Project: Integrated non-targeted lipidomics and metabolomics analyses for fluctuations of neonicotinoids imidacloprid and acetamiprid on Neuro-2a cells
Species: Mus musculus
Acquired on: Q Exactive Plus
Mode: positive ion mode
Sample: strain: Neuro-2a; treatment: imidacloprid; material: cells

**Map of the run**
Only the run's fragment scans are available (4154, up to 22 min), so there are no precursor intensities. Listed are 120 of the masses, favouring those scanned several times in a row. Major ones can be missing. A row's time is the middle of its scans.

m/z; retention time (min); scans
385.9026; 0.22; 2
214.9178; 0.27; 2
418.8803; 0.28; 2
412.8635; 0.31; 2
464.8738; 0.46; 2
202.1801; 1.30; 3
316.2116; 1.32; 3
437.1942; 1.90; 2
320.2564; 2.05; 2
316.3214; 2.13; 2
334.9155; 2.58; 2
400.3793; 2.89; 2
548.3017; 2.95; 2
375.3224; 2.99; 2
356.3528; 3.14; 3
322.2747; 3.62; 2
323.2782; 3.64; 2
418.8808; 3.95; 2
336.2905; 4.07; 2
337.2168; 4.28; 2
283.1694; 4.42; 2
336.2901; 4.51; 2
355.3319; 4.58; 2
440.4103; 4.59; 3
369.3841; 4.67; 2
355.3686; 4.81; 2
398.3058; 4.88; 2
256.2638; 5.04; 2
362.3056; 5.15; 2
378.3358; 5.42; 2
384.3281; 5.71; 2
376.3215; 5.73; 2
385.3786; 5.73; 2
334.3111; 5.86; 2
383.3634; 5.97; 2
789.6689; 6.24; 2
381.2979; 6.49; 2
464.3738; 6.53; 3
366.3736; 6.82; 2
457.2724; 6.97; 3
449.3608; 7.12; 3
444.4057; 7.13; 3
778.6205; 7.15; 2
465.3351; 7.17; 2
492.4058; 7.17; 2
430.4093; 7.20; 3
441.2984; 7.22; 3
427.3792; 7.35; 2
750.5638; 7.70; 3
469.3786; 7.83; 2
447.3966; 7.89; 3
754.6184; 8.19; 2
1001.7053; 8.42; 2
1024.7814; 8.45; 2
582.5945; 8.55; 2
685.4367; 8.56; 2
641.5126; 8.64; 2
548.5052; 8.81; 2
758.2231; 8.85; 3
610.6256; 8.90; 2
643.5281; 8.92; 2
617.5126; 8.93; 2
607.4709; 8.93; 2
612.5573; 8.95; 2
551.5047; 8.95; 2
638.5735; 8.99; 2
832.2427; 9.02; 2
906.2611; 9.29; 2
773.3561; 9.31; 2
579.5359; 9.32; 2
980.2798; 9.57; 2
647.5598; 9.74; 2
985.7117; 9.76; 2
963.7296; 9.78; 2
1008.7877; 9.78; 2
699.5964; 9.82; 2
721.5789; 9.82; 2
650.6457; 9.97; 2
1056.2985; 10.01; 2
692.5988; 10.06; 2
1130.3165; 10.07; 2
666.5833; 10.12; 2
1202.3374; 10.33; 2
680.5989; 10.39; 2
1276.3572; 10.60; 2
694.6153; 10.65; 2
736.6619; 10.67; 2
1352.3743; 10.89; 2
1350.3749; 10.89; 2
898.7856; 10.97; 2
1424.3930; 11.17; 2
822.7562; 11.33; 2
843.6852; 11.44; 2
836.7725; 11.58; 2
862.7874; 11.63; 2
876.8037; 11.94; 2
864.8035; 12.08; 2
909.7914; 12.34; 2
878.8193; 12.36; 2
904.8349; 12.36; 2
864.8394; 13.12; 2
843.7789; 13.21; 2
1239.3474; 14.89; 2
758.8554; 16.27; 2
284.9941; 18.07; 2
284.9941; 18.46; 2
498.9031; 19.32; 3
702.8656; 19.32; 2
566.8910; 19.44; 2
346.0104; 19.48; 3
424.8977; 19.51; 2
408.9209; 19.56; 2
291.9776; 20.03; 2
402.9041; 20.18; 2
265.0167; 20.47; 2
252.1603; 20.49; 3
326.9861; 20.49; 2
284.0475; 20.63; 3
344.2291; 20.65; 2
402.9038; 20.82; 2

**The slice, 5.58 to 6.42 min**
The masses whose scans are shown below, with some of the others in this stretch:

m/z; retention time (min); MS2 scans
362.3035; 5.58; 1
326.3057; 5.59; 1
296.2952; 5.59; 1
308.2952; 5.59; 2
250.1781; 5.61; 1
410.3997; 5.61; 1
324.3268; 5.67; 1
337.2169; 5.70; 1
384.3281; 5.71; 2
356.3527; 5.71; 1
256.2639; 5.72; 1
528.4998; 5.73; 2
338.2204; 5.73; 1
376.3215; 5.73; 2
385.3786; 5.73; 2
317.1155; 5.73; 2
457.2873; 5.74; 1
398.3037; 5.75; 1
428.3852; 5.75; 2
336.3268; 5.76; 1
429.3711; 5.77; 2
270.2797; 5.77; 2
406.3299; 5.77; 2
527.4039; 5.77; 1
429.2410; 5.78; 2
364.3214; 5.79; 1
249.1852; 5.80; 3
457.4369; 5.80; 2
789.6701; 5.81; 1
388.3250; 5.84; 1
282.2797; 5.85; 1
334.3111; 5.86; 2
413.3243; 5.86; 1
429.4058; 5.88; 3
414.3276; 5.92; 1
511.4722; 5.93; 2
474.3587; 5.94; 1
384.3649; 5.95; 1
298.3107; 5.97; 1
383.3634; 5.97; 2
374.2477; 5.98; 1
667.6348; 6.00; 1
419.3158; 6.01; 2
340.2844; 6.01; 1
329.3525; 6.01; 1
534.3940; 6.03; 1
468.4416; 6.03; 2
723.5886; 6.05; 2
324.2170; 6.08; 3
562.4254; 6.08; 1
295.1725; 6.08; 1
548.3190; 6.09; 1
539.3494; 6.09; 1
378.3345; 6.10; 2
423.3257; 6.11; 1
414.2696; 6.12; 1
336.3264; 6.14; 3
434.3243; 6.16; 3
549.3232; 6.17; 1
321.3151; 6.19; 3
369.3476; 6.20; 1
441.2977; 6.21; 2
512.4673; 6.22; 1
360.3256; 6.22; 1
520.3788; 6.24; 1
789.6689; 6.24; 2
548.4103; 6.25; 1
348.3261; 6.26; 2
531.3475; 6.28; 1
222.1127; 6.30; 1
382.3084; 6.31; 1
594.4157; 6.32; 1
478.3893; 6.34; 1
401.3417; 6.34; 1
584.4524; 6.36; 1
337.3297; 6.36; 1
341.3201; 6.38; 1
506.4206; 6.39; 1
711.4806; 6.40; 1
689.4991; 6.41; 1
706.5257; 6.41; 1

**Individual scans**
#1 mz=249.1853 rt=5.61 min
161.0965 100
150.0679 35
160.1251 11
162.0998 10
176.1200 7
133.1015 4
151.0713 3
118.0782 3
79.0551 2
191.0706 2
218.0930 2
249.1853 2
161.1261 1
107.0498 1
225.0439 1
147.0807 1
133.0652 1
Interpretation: C16H25O2+; most likely C16H24O2 as [M+H]+. No structure assigned.
Assigned peaks: 133.1015 C10H13+; 150.0679 C9H10O2+•; 160.1251 C12H16+•; 161.0965 C11H13O+ (C5H12O lost); 249.1853 precursor

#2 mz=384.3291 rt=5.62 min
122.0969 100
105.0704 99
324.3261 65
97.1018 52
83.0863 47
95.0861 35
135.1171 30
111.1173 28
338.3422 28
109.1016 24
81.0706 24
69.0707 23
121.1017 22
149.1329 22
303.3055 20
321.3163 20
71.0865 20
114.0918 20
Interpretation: Low-mass fragments fit 149.1329 C11H17+, 135.1171 C10H15+, 122.0969 C8H12N+, 121.1017 C9H13+, 111.1173 C8H15+, 109.1016 C8H13+, 105.0704 C8H9+, 97.1018 C7H13+, 95.0861 C7H11+, 83.0863 C6H11+, 81.0706 C6H9+, 71.0865 C5H11+, 69.0707 C5H9+. Tentative formulas, best first: C23H46NOS+, score 0.31.

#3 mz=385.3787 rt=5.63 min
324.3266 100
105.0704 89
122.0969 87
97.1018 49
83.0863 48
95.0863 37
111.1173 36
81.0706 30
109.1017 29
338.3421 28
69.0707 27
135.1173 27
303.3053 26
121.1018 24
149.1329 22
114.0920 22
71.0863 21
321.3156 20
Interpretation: Tentative formulas, best first: C23H49N2O2+, score 0.59. The first would be C23H48N2O2 as [M+H]+. If C23H49N2O2+: assigned product ions: 338.3421 C22H44NO+, 324.3266 C21H42NO+, 321.3156 C22H41O+, 303.3053 C22H39+, 149.1329 C11H17+, 135.1173 C10H15+, 122.0969 C8H12N+, 121.1018 C9H13+, 114.0920 C6H12NO+, 111.1173 C8H15+, 109.1017 C8H13+, 105.0704 C8H9+, 97.1018 C7H13+, 95.0863 C7H11+, 83.0863 C6H11+, 81.0706 C6H9+, 71.0863 C5H11+, 69.0707 C5H9+.

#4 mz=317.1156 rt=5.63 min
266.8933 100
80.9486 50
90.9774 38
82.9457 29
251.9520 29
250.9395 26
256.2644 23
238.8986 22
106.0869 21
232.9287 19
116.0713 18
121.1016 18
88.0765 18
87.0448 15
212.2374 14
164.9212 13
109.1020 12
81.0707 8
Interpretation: Low-mass fragments fit 121.1016 C9H13+, 116.0713 C5H10NO2+, 109.1020 C8H13+, 106.0869 C4H12NO2+, 88.0765 C4H10NO+, 87.0448 C4H7O2+, 81.0707 C6H9+.

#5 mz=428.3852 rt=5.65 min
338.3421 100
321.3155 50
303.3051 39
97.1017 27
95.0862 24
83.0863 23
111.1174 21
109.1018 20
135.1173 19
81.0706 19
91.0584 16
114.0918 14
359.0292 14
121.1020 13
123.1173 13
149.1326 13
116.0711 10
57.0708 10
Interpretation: Low-mass fragments fit 149.1326 C11H17+, 135.1173 C10H15+, 121.1020 C9H13+, 116.0711 C5H10NO2+, 111.1174 C8H15+, 109.1018 C8H13+, 97.1017 C7H13+, 95.0862 C7H11+, 83.0863 C6H11+, 81.0706 C6H9+, 57.0708 C4H9+. Tentative formulas, best first: C24H50N3O3+, score 0.36.

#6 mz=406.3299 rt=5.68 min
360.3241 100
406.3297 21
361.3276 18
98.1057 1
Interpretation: The ion is C23H45NNaO3+. This scan alone may not settle the call.
Assigned peaks: 360.3241 C22H43NNaO+ (CH2O2 lost); 406.3297 precursor
Structure candidates for C23H45NO3 [M+Na]+, most likely first: Serinolamide A, CCCCCCCCCCCCCC=CCCC(=O)N(C)C(CO)COC 0.21; 11-(dodecanoylamino)undecanoic acid, CCCCCCCCCCCC(=O)NCCCCCCCCCCC(=O)O 0.04; something else 0.75

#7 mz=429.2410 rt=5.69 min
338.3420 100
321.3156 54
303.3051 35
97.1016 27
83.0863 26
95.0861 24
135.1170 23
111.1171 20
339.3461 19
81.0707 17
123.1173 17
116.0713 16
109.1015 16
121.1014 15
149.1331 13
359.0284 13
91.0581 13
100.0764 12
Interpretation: Low-mass fragments fit 149.1331 C11H17+, 135.1170 C10H15+, 121.1014 C9H13+, 116.0713 C5H10NO2+, 111.1171 C8H15+, 109.1015 C8H13+, 100.0764 C5H10NO+, 97.1016 C7H13+, 95.0861 C7H11+, 83.0863 C6H11+, 81.0707 C6H9+.

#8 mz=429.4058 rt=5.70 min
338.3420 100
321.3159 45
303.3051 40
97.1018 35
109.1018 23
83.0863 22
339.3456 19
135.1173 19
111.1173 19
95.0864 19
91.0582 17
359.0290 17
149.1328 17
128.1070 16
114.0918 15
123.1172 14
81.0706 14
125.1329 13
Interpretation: Tentative composition C25H53N2O3+. This scan alone may not settle the call.
Assigned peaks: 81.0706 C6H9+; 83.0863 C6H11+; 95.0864 C7H11+; 97.1018 C7H13+; 109.1018 C8H13+; 111.1173 C8H15+; 114.0918 C6H12NO+; 125.1329 C9H17+; 128.1070 C7H14NO+; 135.1173 C10H15+; 149.1328 C11H17+; 303.3051 C22H39+; 321.3159 C22H41O+; 338.3420 C22H44NO+ (C3H9NO2 lost)

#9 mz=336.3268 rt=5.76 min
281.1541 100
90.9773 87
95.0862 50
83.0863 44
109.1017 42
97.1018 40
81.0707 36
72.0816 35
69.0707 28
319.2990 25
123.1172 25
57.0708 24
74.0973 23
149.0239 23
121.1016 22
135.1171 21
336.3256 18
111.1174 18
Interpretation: Tentative composition C22H42NO+.
Assigned peaks: 57.0708 C4H9+; 69.0707 C5H9+; 72.0816 C4H10N+; 74.0973 C4H12N+; 81.0707 C6H9+; 83.0863 C6H11+; 95.0862 C7H11+; 97.1018 C7H13+; 109.1017 C8H13+; 111.1174 C8H15+; 121.1016 C9H13+; 135.1171 C10H15+; 336.3256 precursor

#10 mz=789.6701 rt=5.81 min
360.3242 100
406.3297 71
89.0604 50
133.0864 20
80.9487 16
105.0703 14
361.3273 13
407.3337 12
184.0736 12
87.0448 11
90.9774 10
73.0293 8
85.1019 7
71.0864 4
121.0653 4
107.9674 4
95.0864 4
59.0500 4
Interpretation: Low-mass fragments fit 105.0703 C8H9+, 89.0604 C4H9O2+, 87.0448 C4H7O2+, 85.1019 C6H13+, 73.0293 C3H5O2+.

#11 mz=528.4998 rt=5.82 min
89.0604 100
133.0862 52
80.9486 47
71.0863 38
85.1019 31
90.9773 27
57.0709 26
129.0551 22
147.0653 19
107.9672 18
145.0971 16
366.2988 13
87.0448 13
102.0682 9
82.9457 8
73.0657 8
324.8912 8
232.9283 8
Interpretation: Tentative composition C32H66NO4+. Another ion of the same compound would help confirm this.
Assigned peaks: 57.0709 C4H9+; 71.0863 C5H11+; 73.0657 C4H9O+; 85.1019 C6H13+; 87.0448 C4H7O2+; 129.0551 C6H9O3+; 147.0653 C6H11O4+

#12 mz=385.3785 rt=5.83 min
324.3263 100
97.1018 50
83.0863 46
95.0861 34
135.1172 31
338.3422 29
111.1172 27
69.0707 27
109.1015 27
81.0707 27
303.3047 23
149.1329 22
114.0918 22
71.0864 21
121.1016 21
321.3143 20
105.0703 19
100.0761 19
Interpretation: Low-mass fragments fit 149.1329 C11H17+, 135.1172 C10H15+, 121.1016 C9H13+, 111.1172 C8H15+, 109.1015 C8H13+, 105.0703 C8H9+, 97.1018 C7H13+, 95.0861 C7H11+, 83.0863 C6H11+, 81.0707 C6H9+, 71.0864 C5H11+, 69.0707 C5H9+. Tentative formulas, best first: C23H49N2O2+, score 0.50.

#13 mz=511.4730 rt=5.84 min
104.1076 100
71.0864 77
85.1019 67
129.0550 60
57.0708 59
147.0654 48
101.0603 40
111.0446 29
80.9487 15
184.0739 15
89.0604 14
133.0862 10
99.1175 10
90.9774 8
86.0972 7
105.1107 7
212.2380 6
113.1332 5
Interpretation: The ion is C32H63O4+. Likely class: Fatty Acyls.
Assigned peaks: 57.0708 C4H9+; 71.0864 C5H11+; 85.1019 C6H13+; 99.1175 C7H15+; 101.0603 C5H9O2+; 111.0446 C6H7O2+; 113.1332 C8H17+; 129.0550 C6H9O3+; 147.0654 C6H11O4+

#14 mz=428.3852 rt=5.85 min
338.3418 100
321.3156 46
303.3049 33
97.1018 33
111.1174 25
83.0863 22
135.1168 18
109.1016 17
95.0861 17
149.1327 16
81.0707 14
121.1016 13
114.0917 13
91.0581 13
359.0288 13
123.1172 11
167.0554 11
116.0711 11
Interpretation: Low-mass fragments fit 149.1327 C11H17+, 135.1168 C10H15+, 121.1016 C9H13+, 116.0711 C5H10NO2+, 111.1174 C8H15+, 109.1016 C8H13+, 97.1018 C7H13+, 95.0861 C7H11+, 83.0863 C6H11+, 81.0707 C6H9+. Tentative formulas, best first: C24H50N3O3+, score 0.37.

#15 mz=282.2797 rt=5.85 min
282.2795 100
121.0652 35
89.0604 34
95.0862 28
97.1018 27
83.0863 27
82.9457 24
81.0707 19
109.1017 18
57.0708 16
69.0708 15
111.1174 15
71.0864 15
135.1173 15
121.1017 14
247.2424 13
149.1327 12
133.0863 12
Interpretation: The ion is C18H36NO+.
Assigned peaks: 57.0708 C4H9+; 69.0708 C5H9+; 71.0864 C5H11+; 81.0707 C6H9+; 83.0863 C6H11+; 95.0862 C7H11+; 97.1018 C7H13+; 109.1017 C8H13+; 111.1174 C8H15+; 121.1017 C9H13+; 135.1173 C10H15+; 149.1327 C11H17+; 247.2424 C18H31+ (H2O + NH3 lost); 282.2795 precursor

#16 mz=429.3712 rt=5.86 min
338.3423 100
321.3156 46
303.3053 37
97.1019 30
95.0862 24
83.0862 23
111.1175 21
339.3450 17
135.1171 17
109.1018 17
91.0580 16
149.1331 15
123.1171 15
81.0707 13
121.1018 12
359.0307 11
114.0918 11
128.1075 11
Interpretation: Tentative composition C29H49O2+. This spectrum alone may not be enough to confirm it.
Assigned peaks: 81.0707 C6H9+; 83.0862 C6H11+; 95.0862 C7H11+; 97.1019 C7H13+; 109.1018 C8H13+; 111.1175 C8H15+; 121.1018 C9H13+; 135.1171 C10H15+; 149.1331 C11H17+; 303.3053 C22H39+; 321.3156 C22H41O+

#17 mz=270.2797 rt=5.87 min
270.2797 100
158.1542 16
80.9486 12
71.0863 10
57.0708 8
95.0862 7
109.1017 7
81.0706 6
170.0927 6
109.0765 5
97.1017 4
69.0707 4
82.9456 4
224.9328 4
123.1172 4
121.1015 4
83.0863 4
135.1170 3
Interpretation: Tentative composition C17H36NO+.
Assigned peaks: 57.0708 C4H9+; 69.0707 C5H9+; 71.0863 C5H11+; 81.0706 C6H9+; 83.0863 C6H11+; 95.0862 C7H11+; 97.1017 C7H13+; 109.1017 C8H13+; 121.1015 C9H13+; 135.1170 C10H15+; 158.1542 C9H20NO+; 270.2797 precursor

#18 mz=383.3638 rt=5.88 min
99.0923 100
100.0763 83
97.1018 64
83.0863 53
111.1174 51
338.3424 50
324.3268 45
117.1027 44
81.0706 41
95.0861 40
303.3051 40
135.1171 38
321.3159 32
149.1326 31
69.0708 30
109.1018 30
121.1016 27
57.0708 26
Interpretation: Precursor loses CH3NO to 338.3424. Tentative formulas, best first: C23H47N2O2+, score 0.73. The first would be C23H46N2O2 as [M+H]+. If C23H47N2O2+: assigned ions: 338.3424 C22H44NO+, 324.3268 C21H42NO+, 321.3159 C22H41O+, 303.3051 C22H39+, 149.1326 C11H17+, 135.1171 C10H15+, 121.1016 C9H13+, 117.1027 C5H13N2O+, 111.1174 C8H15+, 109.1018 C8H13+, 100.0763 C5H10NO+, 99.0923 C5H11N2+, 97.1018 C7H13+, 95.0861 C7H11+, 83.0863 C6H11+, 81.0706 C6H9+, 69.0708 C5H9+, 57.0708 C4H9+.

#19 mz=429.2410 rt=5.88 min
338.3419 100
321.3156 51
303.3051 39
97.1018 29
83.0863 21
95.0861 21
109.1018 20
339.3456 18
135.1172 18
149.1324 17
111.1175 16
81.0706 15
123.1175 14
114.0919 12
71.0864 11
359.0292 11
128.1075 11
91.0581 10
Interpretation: Low-mass fragments fit 149.1324 C11H17+, 135.1172 C10H15+, 111.1175 C8H15+, 109.1018 C8H13+, 97.1018 C7H13+, 95.0861 C7H11+, 83.0863 C6H11+, 81.0706 C6H9+, 71.0864 C5H11+.

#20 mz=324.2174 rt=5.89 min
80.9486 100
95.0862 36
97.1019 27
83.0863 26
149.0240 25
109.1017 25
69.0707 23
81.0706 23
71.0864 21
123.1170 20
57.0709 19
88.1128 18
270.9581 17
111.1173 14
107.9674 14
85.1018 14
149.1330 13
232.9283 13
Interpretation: Tentative composition C18H30NO4+.
Assigned peaks: 57.0709 C4H9+; 69.0707 C5H9+; 71.0864 C5H11+; 81.0706 C6H9+; 83.0863 C6H11+; 85.1018 C6H13+; 95.0862 C7H11+; 97.1019 C7H13+; 109.1017 C8H13+; 111.1173 C8H15+; 149.0240 C8H5O3+; 149.1330 C11H17+

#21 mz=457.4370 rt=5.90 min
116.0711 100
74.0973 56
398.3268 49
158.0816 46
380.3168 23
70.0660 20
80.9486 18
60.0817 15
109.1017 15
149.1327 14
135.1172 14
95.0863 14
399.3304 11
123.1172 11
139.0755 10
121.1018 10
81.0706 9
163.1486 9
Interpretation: Low-mass fragments fit 163.1486 C12H19+, 149.1327 C11H17+, 135.1172 C10H15+, 121.1018 C9H13+, 116.0711 C5H10NO2+, 109.1017 C8H13+, 95.0863 C7H11+, 81.0706 C6H9+, 74.0973 C4H12N+, 70.0660 C4H8N+, 60.0817 C3H10N+.

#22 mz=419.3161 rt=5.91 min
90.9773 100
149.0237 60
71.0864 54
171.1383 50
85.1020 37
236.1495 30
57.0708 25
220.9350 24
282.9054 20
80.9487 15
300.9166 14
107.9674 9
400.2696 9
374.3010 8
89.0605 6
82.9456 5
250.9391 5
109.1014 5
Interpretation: C26H43O4+; most likely C26H42O4 as [M+H]+. No structure assigned. Likely class: Benzene and substituted derivatives.
Assigned peaks: 57.0708 C4H9+; 71.0864 C5H11+; 85.1020 C6H13+; 109.1014 C8H13+; 149.0237 C8H5O3+; 171.1383 C10H19O2+
Structure candidates for C26H42O4 [M+H]+, most likely first: Maxacalcitol, C=C1C(=CC=C2CCCC3(C)C2CCC3C(C)OCCC(C)(C)O)CC(O)CC1O 0.13; Diisononyl phthalate, CC(C)CCCCCCOC(=O)c1ccccc1C(=O)OCCCCCCC(C)C 0.11; Bis(3,5,5-trimethylhexyl) phthalate, CC(CCOC(=O)c1ccccc1C(=O)OCCC(C)CC(C)(C)C)CC(C)(C)C 0.05; Octyl decyl phthalate, CCCCCCCCCCOC(=O)c1ccccc1C(=O)OCCCCCCCC 0.03; 2-(16-methylheptadecoxycarbonyl)benzoic acid, CC(C)CCCCCCCCCCCCCCCOC(=O)c1ccccc1C(=O)O 0.03; something else 0.65

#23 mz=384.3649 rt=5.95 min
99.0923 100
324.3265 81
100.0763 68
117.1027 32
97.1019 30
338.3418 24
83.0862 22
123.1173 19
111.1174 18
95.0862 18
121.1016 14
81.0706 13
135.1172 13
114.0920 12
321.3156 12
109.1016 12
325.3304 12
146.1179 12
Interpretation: Low-mass fragments fit 135.1172 C10H15+, 121.1016 C9H13+, 117.1027 C5H13N2O+, 114.0920 C6H12NO+, 111.1174 C8H15+, 109.1016 C8H13+, 100.0763 C5H10NO+, 99.0923 C5H11N2+, 97.1019 C7H13+, 95.0862 C7H11+, 83.0862 C6H11+, 81.0706 C6H9+.

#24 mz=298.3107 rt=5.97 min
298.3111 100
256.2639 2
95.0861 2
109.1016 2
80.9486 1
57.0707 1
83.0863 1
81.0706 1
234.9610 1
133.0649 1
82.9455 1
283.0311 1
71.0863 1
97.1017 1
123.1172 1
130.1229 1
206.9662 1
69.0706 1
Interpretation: The ion is C19H40NO+.
Assigned peaks: 57.0707 C4H9+; 69.0706 C5H9+; 71.0863 C5H11+; 81.0706 C6H9+; 83.0863 C6H11+; 95.0861 C7H11+; 97.1017 C7H13+; 109.1016 C8H13+; 130.1229 C7H16NO+; 256.2639 C16H34NO+ (C3H6 lost); 298.3111 precursor

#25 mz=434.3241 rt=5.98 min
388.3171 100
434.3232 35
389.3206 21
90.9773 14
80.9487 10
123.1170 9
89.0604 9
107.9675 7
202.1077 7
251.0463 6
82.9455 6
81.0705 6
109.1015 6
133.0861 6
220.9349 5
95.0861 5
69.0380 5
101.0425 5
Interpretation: Low-mass fragments fit 109.1015 C8H13+, 95.0861 C7H11+, 89.0604 C4H9O2+, 81.0705 C6H9+.

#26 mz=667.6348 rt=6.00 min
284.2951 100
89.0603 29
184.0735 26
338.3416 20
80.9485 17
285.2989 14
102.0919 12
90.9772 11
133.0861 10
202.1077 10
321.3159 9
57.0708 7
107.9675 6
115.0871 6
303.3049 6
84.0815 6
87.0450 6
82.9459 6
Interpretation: Tentative formulas, best first: C41H83N2O4+, score 0.55. If C41H83N2O4+: assigned product ions: 338.3416 C22H44NO+, 321.3159 C22H41O+, 303.3049 C22H39+, 284.2951 C18H38NO+, 202.1077 C9H16NO4+, 115.0871 C5H11N2O+, 102.0919 C5H12NO+, 87.0450 C4H7O2+, 84.0815 C5H10N+, 57.0708 C4H9+.

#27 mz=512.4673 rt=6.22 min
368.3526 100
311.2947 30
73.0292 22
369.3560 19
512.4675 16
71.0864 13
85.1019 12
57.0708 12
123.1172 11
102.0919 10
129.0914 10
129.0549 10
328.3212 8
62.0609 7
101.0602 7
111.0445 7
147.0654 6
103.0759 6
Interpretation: The ion is C31H62NO4+. Likely class: Fatty Acyls.
Assigned peaks: 57.0708 C4H9+; 62.0609 C2H8NO+; 71.0864 C5H11+; 73.0292 C3H5O2+; 85.1019 C6H13+; 101.0602 C5H9O2+; 102.0919 C5H12NO+; 103.0759 C5H11O2+; 111.0445 C6H7O2+; 129.0549 C6H9O3+; 129.0914 C7H13O2+; 147.0654 C6H11O4+; 311.2947 C20H39O2+; 328.3212 C20H42NO2+; 368.3526 C23H46NO2+; 512.4675 precursor

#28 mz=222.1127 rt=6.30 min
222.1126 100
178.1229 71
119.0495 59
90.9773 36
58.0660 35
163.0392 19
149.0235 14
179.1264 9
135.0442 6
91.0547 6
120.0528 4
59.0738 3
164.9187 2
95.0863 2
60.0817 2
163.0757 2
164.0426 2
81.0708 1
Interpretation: The ion is C12H16NO3+.
Assigned peaks: 58.0660 C3H8N+; 91.0547 C7H7+; 119.0495 C8H7O+; 135.0442 C8H7O2+ (C4H9NO lost); 149.0235 C8H5O3+ (C4H11N lost); 163.0392 C9H7O3+ (C3H9N lost); 178.1229 C11H16NO+ (CO2 lost); 222.1126 precursor
Structure candidates for C12H16NO3 [M]+, most likely first: C[N+](C)(C)CC(=O)c1ccc(C(=O)O)cc1 (in silico) 0.09; C[N+](C)(C)C(C(=O)O)C(=O)c1ccccc1 (in silico) 0.07; something else 0.84

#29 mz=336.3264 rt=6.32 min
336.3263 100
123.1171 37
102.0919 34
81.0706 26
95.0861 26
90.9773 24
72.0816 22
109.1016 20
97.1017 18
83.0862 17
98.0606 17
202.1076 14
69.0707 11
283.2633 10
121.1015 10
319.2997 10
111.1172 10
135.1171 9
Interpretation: The ion is C22H42NO+.
Assigned peaks: 69.0707 C5H9+; 72.0816 C4H10N+; 81.0706 C6H9+; 83.0862 C6H11+; 95.0861 C7H11+; 97.1017 C7H13+; 98.0606 C5H8NO+; 102.0919 C5H12NO+; 109.1016 C8H13+; 111.1172 C8H15+; 121.1015 C9H13+; 135.1171 C10H15+; 319.2997 C22H39O+ (NH3 lost); 336.3263 precursor

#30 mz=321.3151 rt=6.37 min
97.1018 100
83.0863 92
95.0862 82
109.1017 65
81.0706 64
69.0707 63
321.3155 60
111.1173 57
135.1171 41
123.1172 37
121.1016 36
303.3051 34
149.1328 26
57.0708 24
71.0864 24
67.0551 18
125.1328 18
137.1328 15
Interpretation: The ion is C22H41O+.
Assigned peaks: 57.0708 C4H9+; 67.0551 C5H7+; 69.0707 C5H9+; 71.0864 C5H11+; 81.0706 C6H9+; 83.0863 C6H11+; 95.0862 C7H11+; 97.1018 C7H13+; 109.1017 C8H13+; 111.1173 C8H15+; 121.1016 C9H13+; 125.1328 C9H17+; 135.1171 C10H15+; 137.1328 C10H17+; 149.1328 C11H17+; 303.3051 C22H39+ (H2O lost); 321.3155 precursor

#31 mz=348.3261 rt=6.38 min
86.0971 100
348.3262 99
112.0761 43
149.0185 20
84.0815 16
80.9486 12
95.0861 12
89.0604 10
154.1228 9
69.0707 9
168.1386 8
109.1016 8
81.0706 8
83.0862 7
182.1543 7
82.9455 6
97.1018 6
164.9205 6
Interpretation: The ion is C23H42NO+.
Assigned peaks: 69.0707 C5H9+; 81.0706 C6H9+; 83.0862 C6H11+; 84.0815 C5H10N+; 86.0971 C5H12N+; 95.0861 C7H11+; 97.1018 C7H13+; 109.1016 C8H13+; 112.0761 C6H10NO+; 154.1228 C9H16NO+; 168.1386 C10H18NO+; 182.1543 C11H20NO+; 348.3262 precursor

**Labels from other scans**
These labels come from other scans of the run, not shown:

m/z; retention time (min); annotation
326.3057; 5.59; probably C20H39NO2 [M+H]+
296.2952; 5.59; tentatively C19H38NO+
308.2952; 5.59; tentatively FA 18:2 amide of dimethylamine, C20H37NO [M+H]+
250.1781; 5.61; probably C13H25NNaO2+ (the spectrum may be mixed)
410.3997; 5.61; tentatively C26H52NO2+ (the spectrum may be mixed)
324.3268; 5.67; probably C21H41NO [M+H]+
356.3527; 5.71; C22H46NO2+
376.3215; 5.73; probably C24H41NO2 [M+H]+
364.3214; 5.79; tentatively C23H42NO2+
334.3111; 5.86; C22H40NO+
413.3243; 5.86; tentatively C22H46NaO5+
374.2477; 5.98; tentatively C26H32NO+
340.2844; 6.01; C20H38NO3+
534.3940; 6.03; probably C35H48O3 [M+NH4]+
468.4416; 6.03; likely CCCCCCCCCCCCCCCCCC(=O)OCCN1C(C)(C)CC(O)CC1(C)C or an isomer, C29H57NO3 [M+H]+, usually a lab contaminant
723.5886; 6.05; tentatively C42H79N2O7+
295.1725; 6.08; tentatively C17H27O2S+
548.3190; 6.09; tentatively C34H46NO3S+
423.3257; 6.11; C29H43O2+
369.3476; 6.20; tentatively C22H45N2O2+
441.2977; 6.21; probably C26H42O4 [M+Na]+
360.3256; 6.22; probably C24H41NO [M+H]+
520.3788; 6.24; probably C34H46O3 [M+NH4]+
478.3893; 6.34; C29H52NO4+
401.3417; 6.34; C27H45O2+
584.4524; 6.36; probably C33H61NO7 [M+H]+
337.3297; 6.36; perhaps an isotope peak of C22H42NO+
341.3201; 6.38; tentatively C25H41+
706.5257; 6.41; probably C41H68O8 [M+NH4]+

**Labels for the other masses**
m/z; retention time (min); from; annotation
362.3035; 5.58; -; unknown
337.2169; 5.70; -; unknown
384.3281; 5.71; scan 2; unknown
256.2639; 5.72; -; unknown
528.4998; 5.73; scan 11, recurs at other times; tentatively C32H66NO4+ (perhaps background, or a peak's tail)
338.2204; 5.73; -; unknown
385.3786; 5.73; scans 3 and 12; unknown
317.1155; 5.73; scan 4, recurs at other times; unknown (perhaps background, or a peak's tail)
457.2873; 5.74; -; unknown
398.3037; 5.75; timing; probably [M+Na]+ of the molecule that gives 376.3215 (C24H41NO2)
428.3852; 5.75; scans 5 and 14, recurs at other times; unknown (perhaps background, or a peak's tail)
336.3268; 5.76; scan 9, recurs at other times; tentatively C22H42NO+ (perhaps background, or a peak's tail)
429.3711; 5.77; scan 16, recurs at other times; tentatively C29H49O2+ (perhaps background, or a peak's tail)
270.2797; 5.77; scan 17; tentatively C17H36NO+
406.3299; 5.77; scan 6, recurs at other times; probably C23H45NNaO3+ (perhaps background, or a peak's tail)
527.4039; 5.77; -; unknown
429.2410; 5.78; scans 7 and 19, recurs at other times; unknown (perhaps background, or a peak's tail)
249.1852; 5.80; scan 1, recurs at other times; probably C16H24O2 [M+H]+ (perhaps background, or a peak's tail)
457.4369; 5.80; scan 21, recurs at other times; unknown (perhaps background, or a peak's tail)
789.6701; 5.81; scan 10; unknown
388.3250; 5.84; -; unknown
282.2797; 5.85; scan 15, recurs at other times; C18H36NO+ (perhaps background, or a peak's tail)
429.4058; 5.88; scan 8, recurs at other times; tentatively C25H53N2O3+ (perhaps background, or a peak's tail)
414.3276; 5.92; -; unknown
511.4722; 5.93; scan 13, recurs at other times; C32H63O4+ (perhaps background, or a peak's tail)
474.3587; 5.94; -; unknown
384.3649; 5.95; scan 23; unknown
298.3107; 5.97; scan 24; C19H40NO+
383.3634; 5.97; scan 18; unknown
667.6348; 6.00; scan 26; unknown
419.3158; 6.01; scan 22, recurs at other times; probably C26H42O4 [M+H]+ (perhaps background, or a peak's tail)
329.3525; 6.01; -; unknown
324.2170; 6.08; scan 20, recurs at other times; tentatively C18H30NO4+ (perhaps background, or a peak's tail)
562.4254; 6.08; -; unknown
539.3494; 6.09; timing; probably [M+Na]+ of the molecule that gives 534.3940 (C35H48O3)
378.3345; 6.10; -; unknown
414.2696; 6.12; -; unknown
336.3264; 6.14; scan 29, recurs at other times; C22H42NO+ (perhaps background, or a peak's tail)
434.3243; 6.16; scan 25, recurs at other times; unknown (perhaps background, or a peak's tail)
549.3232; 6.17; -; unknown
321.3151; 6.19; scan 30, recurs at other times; C22H41O+ (perhaps background, or a peak's tail)
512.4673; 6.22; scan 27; C31H62NO4+
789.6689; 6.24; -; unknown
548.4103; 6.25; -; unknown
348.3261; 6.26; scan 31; C23H42NO+
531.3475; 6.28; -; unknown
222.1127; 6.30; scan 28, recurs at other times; C12H16NO3+ (perhaps background, or a peak's tail)
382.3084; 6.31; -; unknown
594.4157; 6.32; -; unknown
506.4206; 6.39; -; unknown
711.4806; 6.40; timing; probably [M+Na]+ of the molecule that gives 706.5257 (C41H68O8)
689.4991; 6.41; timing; probably [M+H]+ of the molecule that gives 706.5257 (C41H68O8)

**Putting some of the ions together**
- At 5.73 min, 2 masses probably come from one molecule, C24H41NO2: 376.3215 [M+H]+ and 398.3037 [M+Na]+.
- At 6.03 min, 2 masses probably come from one molecule, C35H48O3: 534.3940 [M+NH4]+ and 539.3494 [M+Na]+.
- At 6.41 min, 3 masses probably come from one molecule, C41H68O8: 706.5257 [M+NH4]+, 689.4991 [M+H]+ and 711.4806 [M+Na]+.